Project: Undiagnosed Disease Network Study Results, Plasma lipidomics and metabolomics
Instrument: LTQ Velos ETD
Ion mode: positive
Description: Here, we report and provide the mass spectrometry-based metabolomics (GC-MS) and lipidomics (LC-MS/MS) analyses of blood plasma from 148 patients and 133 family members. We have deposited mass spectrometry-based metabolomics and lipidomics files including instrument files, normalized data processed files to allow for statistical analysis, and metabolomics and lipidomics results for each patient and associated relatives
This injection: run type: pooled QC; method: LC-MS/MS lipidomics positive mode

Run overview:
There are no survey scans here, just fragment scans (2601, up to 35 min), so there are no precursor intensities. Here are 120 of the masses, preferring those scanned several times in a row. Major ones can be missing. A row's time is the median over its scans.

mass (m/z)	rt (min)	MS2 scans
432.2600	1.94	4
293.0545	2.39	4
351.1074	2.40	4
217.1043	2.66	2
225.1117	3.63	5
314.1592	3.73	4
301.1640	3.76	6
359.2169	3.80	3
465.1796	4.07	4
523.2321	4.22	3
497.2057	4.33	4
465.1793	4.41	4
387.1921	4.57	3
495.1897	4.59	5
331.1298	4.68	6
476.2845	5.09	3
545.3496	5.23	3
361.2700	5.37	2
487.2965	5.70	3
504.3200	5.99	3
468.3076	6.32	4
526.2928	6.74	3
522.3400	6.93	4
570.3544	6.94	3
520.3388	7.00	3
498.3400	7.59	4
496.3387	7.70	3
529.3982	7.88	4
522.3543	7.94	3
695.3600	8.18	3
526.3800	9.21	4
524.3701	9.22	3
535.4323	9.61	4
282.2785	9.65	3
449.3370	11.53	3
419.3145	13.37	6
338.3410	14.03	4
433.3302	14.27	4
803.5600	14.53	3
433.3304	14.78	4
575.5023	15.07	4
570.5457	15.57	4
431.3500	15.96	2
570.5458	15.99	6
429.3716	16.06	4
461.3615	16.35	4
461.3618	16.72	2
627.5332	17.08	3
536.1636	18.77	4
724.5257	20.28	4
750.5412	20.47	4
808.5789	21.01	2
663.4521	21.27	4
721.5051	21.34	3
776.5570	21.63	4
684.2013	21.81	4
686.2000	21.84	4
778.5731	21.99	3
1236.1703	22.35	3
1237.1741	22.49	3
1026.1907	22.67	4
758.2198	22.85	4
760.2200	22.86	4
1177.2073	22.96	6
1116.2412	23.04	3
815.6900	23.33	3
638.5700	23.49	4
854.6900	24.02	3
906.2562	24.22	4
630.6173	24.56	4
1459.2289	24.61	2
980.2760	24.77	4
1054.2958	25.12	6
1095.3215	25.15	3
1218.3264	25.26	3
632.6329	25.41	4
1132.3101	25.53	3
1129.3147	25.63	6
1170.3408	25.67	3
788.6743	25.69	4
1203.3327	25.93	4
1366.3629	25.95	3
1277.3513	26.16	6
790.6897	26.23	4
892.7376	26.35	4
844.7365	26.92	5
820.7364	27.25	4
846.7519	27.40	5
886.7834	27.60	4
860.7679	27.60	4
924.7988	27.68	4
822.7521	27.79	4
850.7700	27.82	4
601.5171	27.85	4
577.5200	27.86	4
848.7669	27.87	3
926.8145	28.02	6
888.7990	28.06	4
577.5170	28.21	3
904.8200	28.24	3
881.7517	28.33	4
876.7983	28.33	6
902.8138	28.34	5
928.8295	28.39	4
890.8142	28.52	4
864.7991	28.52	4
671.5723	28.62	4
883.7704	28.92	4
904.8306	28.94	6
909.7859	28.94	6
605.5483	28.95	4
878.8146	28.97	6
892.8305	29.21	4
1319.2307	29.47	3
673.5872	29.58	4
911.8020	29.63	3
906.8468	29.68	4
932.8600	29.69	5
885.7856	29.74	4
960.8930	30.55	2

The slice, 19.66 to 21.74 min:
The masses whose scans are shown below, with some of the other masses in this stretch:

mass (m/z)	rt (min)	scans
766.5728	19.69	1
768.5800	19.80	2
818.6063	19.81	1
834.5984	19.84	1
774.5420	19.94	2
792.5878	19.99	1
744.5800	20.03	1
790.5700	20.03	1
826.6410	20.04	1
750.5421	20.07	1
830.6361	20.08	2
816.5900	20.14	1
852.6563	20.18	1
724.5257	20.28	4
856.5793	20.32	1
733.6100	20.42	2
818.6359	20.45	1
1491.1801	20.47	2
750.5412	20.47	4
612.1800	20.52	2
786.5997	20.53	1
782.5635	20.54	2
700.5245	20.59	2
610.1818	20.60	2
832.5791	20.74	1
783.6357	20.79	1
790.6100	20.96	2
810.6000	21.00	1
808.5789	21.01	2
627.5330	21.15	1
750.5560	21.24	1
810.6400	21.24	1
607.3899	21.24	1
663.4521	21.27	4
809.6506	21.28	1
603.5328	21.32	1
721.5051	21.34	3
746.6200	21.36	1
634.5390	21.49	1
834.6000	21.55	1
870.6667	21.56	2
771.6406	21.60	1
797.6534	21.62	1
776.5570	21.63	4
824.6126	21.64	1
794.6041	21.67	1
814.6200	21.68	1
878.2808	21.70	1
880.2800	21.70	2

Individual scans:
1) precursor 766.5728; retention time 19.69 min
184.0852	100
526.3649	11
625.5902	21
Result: Ion formula probably C44H81NO7P+. Estimated probability 0.74.
Fragment ions:
- 526.3649 = C29H53NO5P+
- 625.5902 = C43H77O2+

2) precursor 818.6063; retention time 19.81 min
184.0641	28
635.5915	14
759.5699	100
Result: Ion formula probably C48H85NO7P+. This scan alone may not settle the call. Estimated probability 0.78.
Fragment ions:
- 759.5699 = C46H80O6P+

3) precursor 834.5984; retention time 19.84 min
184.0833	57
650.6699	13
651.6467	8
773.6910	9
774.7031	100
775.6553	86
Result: Ion formula probably C48H85NO8P+. Some main peaks are unassigned, so the spectrum may be mixed.

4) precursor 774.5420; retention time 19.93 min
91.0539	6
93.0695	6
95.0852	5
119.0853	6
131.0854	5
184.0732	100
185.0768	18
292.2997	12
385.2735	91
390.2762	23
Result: The ion is C45H77NO7P+. Estimated probability 0.99. Likely class: Glycerophospholipids.
Fragment ions:
- 91.0539 = C7H7+
- 93.0695 = C7H9+
- 95.0852 = C7H11+
- 119.0853 = C9H11+
- 131.0854 = C10H11+
- 184.0732 = C5H15NO4P+
- 292.2997 = C20H38N+
- 385.2735 = C25H37O3+
- 390.2762 = C20H41NO4P+

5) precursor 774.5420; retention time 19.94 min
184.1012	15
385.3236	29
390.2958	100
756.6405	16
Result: Ion formula probably C45H77NO7P+. This scan alone may not settle the call.

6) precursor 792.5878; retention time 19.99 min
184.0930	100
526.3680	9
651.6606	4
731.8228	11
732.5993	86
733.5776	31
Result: Ion formula probably C46H83NO7P+.

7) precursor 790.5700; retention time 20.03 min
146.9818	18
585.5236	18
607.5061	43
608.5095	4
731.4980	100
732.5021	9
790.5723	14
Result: C44H82NNaO7P+; most likely C44H82NO7P as [M+Na]+. No structure assigned. Estimated probability 0.74.
Fragment ions:
- 146.9818 = C2H5NaO4P+
- 585.5236 = C39H69O3+
- 731.4980 = C41H73NaO7P+
- 790.5723 = C44H82NNaO7P+ precursor

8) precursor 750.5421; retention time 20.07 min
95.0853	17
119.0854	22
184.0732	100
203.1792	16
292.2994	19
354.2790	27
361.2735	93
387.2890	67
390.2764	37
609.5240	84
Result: The ion is C43H77NO7P+. Estimated probability 0.99. Likely class: Glycerophospholipids.
Fragment ions:
- 95.0853 = C7H11+
- 119.0854 = C9H11+
- 184.0732 = C5H15NO4P+
- 203.1792 = C15H23+
- 292.2994 = C20H38N+
- 354.2790 = C24H36NO+
- 361.2735 = C23H37O3+
- 387.2890 = C25H39O3+
- 390.2764 = C20H41NO4P+
- 609.5240 = C41H69O3+

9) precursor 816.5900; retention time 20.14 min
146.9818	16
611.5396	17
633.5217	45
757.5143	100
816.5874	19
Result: C46H84NNaO7P+; most likely C46H84NO7P as [M+Na]+. No structure assigned. Estimated probability 0.95. Likely class: Glycerophospholipids.
Fragment ions:
- 146.9818 = C2H5NaO4P+
- 611.5396 = C41H71O3+
- 757.5143 = C43H75NaO7P+
- 816.5874 = C46H84NNaO7P+ precursor

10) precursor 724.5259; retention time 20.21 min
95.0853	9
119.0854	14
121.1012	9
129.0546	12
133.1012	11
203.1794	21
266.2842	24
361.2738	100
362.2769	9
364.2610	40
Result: The ion is C41H75NO7P+. Estimated probability 1.00.
Fragment ions:
- 95.0853 = C7H11+
- 119.0854 = C9H11+
- 121.1012 = C9H13+
- 129.0546 = C6H9O3+
- 133.1012 = C10H13+
- 203.1794 = C15H23+
- 266.2842 = C18H36N+
- 361.2738 = C23H37O3+
- 364.2610 = C18H39NO4P+

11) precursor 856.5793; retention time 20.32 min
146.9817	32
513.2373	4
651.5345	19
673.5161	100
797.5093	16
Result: Tentatively the lipid PC 40:6 (C48H84NO8P, [M+Na]+). Estimated probability 0.61.
Fragment ions:
- 146.9817 = C2H5NaO4P+
- 513.2373 = C27H39NaO6P+
- 651.5345 = C43H71O4+
- 797.5093 = C45H75NaO8P+

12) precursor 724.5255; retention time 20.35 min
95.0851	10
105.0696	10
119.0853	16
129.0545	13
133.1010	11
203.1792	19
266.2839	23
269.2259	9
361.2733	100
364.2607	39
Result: The ion is C41H75NO7P+. Estimated probability 1.00.
Fragment ions:
- 95.0851 = C7H11+
- 105.0696 = C8H9+
- 119.0853 = C9H11+
- 129.0545 = C6H9O3+
- 133.1010 = C10H13+
- 203.1792 = C15H23+
- 266.2839 = C18H36N+
- 269.2259 = C20H29+
- 361.2733 = C23H37O3+
- 364.2607 = C18H39NO4P+

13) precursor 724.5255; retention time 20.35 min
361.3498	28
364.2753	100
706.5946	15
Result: Ion formula probably C41H75NO7P+. This scan alone may not settle the call. Estimated probability 0.81.

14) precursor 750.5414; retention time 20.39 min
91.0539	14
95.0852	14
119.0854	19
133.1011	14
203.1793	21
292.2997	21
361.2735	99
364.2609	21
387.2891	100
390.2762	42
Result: The ion is C43H77NO7P+. Estimated probability 1.00. Likely class: Glycerophospholipids.
Fragment ions:
- 91.0539 = C7H7+
- 95.0852 = C7H11+
- 119.0854 = C9H11+
- 133.1011 = C10H13+
- 203.1793 = C15H23+
- 292.2997 = C20H38N+
- 361.2735 = C23H37O3+
- 364.2609 = C18H39NO4P+
- 387.2891 = C25H39O3+
- 390.2762 = C20H41NO4P+

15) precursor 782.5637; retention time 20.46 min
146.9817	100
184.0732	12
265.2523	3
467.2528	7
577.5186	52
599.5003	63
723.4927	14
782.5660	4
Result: [M+Na]+ of PC 34:1, C42H82NO8P. Estimated probability 0.97.
Fragment ions:
- 146.9817 = C2H5NaO4P+
- 467.2528 = C23H41NaO6P+
- 577.5186 = C37H69O4+
- 723.4927 = C39H73NaO8P+
- 782.5660 = C42H82NNaO8P+ precursor

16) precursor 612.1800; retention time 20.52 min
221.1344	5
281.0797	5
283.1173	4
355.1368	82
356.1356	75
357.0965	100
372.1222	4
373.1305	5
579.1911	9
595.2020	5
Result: Likely siloxane background ion. This scan alone may not settle the call. Estimated probability 0.93.

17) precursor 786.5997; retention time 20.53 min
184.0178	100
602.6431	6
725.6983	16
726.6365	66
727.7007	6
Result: Ion formula probably C44H85NO8P+. Some main peaks are unassigned, so the spectrum may be mixed.

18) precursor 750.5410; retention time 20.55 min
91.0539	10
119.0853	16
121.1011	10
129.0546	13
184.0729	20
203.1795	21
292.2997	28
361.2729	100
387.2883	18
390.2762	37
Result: The ion is C43H77NO7P+. Estimated probability 1.00.
Fragment ions:
- 91.0539 = C7H7+
- 119.0853 = C9H11+
- 121.1011 = C9H13+
- 129.0546 = C6H9O3+
- 184.0729 = C5H15NO4P+
- 203.1795 = C15H23+
- 292.2997 = C20H38N+
- 361.2729 = C23H37O3+
- 387.2883 = C25H39O3+
- 390.2762 = C20H41NO4P+

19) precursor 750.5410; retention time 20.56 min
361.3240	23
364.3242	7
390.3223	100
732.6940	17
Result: Ion formula probably C43H77NO7P+. This scan alone may not settle the call.

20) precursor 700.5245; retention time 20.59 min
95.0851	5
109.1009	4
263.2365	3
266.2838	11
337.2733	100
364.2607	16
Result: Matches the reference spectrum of PE O-34:3: C39H74NO7P, ion [M+H]+. Only the total of carbons and double bonds is known.
Fragment ions:
- 95.0851 = C7H11+
- 109.1009 = C8H13+
- 263.2365 = C18H31O+
- 266.2838 = C18H36N+
- 337.2733 = C21H37O3+
- 364.2607 = C18H39NO4P+

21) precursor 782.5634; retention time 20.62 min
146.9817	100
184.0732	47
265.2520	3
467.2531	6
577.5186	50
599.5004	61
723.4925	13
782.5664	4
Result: [M+Na]+ of PC 34:1, C42H82NO8P. Estimated probability 0.97.
Fragment ions:
- 146.9817 = C2H5NaO4P+
- 467.2531 = C23H41NaO6P+
- 577.5186 = C37H69O4+
- 723.4925 = C39H73NaO8P+
- 782.5664 = C42H82NNaO8P+ precursor

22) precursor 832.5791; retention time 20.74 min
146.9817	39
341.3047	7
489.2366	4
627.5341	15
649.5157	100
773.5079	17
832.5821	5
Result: Tentatively the lipid PC 38:4 (C46H84NO8P, [M+Na]+). Estimated probability 0.50.
Fragment ions:
- 146.9817 = C2H5NaO4P+
- 341.3047 = C21H41O3+
- 489.2366 = C25H39NaO6P+
- 627.5341 = C41H71O4+
- 773.5079 = C43H75NaO8P+
- 832.5821 = C46H84NNaO8P+ precursor

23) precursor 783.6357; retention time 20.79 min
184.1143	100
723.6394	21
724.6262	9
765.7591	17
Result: Ion formula probably C45H88N2O6P+. Some main peaks are unassigned, so the spectrum may be mixed.

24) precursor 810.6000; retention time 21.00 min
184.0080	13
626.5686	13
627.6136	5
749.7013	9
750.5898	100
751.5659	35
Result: Likely the lipid PC 38:4 (C46H84NO8P, [M+H]+). Estimated probability 0.80.
Fragment ions:
- 626.5686 = C38H76NO5+

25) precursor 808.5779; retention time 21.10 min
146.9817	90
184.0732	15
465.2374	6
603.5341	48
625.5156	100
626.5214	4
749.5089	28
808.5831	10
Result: The ion is C44H84NNaO8P+. Estimated probability 0.95.
Fragment ions:
- 146.9817 = C2H5NaO4P+
- 465.2374 = C23H39NaO6P+
- 603.5341 = C39H71O4+
- 749.5089 = C41H75NaO8P+
- 808.5831 = C44H84NNaO8P+ precursor

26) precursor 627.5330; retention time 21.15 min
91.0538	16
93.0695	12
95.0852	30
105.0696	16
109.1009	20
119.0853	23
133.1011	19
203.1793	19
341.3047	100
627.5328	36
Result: C41H71O4+; most likely C41H72O5 as [M+H-H2O]+. No structure assigned. Estimated probability 0.95. Likely class: Glycerolipids.
Fragment ions:
- 91.0538 = C7H7+
- 93.0695 = C7H9+
- 95.0852 = C7H11+
- 105.0696 = C8H9+
- 109.1009 = C8H13+
- 119.0853 = C9H11+
- 133.1011 = C10H13+
- 203.1793 = C15H23+
- 341.3047 = C21H41O3+
- 627.5328 = C41H71O4+ precursor

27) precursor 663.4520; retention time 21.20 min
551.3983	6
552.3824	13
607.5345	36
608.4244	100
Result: The ion is C42H64O4P+. This scan alone may not settle the call.

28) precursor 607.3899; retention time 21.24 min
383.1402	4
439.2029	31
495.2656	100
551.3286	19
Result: C38H56O4P+; most likely C38H55O4P as [M+H]+. No structure assigned. Estimated probability 0.88.
Fragment ions:
- 439.2029 = C26H32O4P+
- 495.2656 = C30H40O4P+
- 551.3286 = C34H48O4P+
Candidates for C38H55O4P [M+H]+, with the chance of each:
- CC(C)(C)c1ccc(OP(=O)(Oc2ccc(C(C)(C)C)cc2C(C)(C)C)Oc2ccc(C(C)(C)C)cc2C(C)(C)C)cc1 (in silico) 0.16
- (2-tert-butylphenyl) bis(2,4-ditert-butylphenyl) phosphate, CC(C)(C)c1ccc(OP(=O)(Oc2ccccc2C(C)(C)C)Oc2ccc(C(C)(C)C)cc2C(C)(C)C)c(C(C)(C)C)c1 0.04
- not listed 0.80

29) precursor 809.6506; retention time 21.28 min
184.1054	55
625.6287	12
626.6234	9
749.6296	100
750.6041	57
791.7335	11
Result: Likely the lipid SM 42:4;O2 (C47H89N2O6P, [M+H]+). This scan alone may not settle the call. Estimated probability 0.79.
Fragment ions:
- 625.6287 = C44H81O+
- 626.6234 = C43H80NO+
- 749.6296 = C45H86N2O4P+
- 750.6041 = C44H83N2O5P+•

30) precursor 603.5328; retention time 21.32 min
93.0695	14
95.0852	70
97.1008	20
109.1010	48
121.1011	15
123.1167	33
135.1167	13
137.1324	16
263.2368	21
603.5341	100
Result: C39H71O4+; most likely C39H72O5 as [M+H-H2O]+. No structure assigned. Estimated probability 0.92. Likely class: Glycerolipids.
Fragment ions:
- 93.0695 = C7H9+
- 95.0852 = C7H11+
- 97.1008 = C7H13+
- 109.1010 = C8H13+
- 121.1011 = C9H13+
- 123.1167 = C9H15+
- 135.1167 = C10H15+
- 137.1324 = C10H17+
- 263.2368 = C18H31O+
- 603.5341 = C39H71O4+ precursor

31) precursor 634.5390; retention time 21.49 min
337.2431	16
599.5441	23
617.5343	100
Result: Ion formula probably C39H72NO5+. Estimated probability 0.61.
Fragment ions:
- 617.5343 = C39H71NO4+•

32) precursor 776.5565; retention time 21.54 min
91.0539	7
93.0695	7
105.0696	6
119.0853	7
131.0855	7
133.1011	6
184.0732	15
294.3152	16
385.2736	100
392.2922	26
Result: The ion is C45H79NO7P+. Estimated probability 1.00. Likely class: Glycerophospholipids.
Fragment ions:
- 91.0539 = C7H7+
- 93.0695 = C7H9+
- 105.0696 = C8H9+
- 119.0853 = C9H11+
- 131.0855 = C10H11+
- 133.1011 = C10H13+
- 184.0732 = C5H15NO4P+
- 294.3152 = C20H40N+
- 385.2736 = C25H37O3+
- 392.2922 = C20H43NO4P+

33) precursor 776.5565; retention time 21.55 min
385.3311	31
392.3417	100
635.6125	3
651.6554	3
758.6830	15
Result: The ion is C45H79NO7P+. This scan alone may not settle the call. Estimated probability 0.98.
Fragment ions:
- 385.3311 = C23H45O4+

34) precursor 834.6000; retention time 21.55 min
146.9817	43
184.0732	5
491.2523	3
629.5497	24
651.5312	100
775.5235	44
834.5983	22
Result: Ion formula probably C46H86NNaO8P+. Estimated probability 0.59.
Fragment ions:
- 146.9817 = C2H5NaO4P+
- 629.5497 = C41H73O4+
- 775.5235 = C43H77NaO8P+
- 834.5983 = C46H86NNaO8P+ precursor

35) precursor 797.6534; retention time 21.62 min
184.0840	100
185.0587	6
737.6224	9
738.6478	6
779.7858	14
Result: Tentatively the lipid SM 41:3;O2 (C46H89N2O6P, [M+H]+). This scan alone may not settle the call. Estimated probability 0.68.
Fragment ions:
- 184.0840 = C8H12N2O3+•
- 185.0587 = C12H9O2+
- 737.6224 = C45H86O5P+

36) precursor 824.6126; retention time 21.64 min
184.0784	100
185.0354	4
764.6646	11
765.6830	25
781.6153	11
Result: Ion formula probably C47H87NO8P+. Some main peaks are unassigned, so the spectrum may be mixed.

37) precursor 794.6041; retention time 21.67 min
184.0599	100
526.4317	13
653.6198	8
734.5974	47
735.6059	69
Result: C46H85NO7P+; most likely C46H84NO7P as [M+H]+. No structure assigned. This scan alone may not settle the call. Estimated probability 0.75.
Fragment ions:
- 184.0599 = C8H10NO4+
- 653.6198 = C45H81O2+
- 734.5974 = C45H83O5P+•
- 735.6059 = C45H84O5P+

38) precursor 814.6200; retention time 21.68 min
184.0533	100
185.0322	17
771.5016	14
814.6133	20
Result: Ion formula probably C46H87NO8P+. The selected precursor is its M+2 isotope peak.

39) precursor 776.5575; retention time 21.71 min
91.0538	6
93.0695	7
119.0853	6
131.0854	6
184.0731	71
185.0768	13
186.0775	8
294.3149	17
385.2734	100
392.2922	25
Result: The ion is C45H79NO7P+. Estimated probability 1.00. Likely class: Glycerophospholipids.
Fragment ions:
- 91.0538 = C7H7+
- 93.0695 = C7H9+
- 119.0853 = C9H11+
- 131.0854 = C10H11+
- 184.0731 = C5H15NO4P+
- 294.3149 = C20H40N+
- 385.2734 = C25H37O3+
- 392.2922 = C20H43NO4P+

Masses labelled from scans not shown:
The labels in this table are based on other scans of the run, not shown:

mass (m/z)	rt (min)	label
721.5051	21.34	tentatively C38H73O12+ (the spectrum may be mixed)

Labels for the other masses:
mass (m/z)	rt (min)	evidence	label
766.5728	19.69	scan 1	tentatively C44H81NO7P+
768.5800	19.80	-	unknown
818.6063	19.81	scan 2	tentatively C48H85NO7P+
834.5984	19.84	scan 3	tentatively C48H85NO8P+ (the spectrum may be mixed)
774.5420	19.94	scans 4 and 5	C45H77NO7P+
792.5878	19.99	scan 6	tentatively C46H83NO7P+
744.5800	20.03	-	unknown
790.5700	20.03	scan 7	probably C44H82NO7P [M+Na]+
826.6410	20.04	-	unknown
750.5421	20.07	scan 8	C43H77NO7P+
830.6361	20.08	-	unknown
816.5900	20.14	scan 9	probably C46H84NO7P [M+Na]+
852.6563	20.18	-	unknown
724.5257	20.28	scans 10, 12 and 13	C41H75NO7P+
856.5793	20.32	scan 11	tentatively PC 40:6, C48H84NO8P [M+Na]+
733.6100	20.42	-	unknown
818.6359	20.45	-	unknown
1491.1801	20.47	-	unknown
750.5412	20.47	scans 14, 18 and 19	C43H77NO7P+
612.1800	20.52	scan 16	probably a siloxane background ion
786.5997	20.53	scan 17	tentatively C44H85NO8P+ (the spectrum may be mixed)
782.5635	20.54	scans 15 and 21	PC 34:1, C42H82NO8P [M+Na]+
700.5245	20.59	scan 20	putatively PE O-34:3, C39H74NO7P [M+H]+
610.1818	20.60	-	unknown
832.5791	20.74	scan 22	tentatively PC 38:4, C46H84NO8P [M+Na]+
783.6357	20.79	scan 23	tentatively C45H88N2O6P+ (the spectrum may be mixed)
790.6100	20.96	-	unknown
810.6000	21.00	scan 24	likely PC 38:4, C46H84NO8P [M+H]+
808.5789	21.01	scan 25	C44H84NNaO8P+
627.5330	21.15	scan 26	probably C41H72O5 [M+H-H2O]+
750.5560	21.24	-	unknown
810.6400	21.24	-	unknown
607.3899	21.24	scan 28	probably C38H55O4P [M+H]+
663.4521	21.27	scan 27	probably C42H64O4P+
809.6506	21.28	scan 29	likely SM 42:4;O2, C47H89N2O6P [M+H]+
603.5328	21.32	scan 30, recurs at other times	probably C39H72O5 [M+H-H2O]+ (perhaps background, or a peak's tail)
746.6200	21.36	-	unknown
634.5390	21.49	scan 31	tentatively C39H72NO5+
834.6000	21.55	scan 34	tentatively C46H86NNaO8P+
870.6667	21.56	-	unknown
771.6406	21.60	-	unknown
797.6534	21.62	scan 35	tentatively SM 41:3;O2, C46H89N2O6P [M+H]+
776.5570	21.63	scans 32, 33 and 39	C45H79NO7P+
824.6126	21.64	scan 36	tentatively C47H87NO8P+ (the spectrum may be mixed)
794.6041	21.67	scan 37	probably C46H84NO7P [M+H]+
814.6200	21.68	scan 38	perhaps an isotope peak of C46H87NO8P+
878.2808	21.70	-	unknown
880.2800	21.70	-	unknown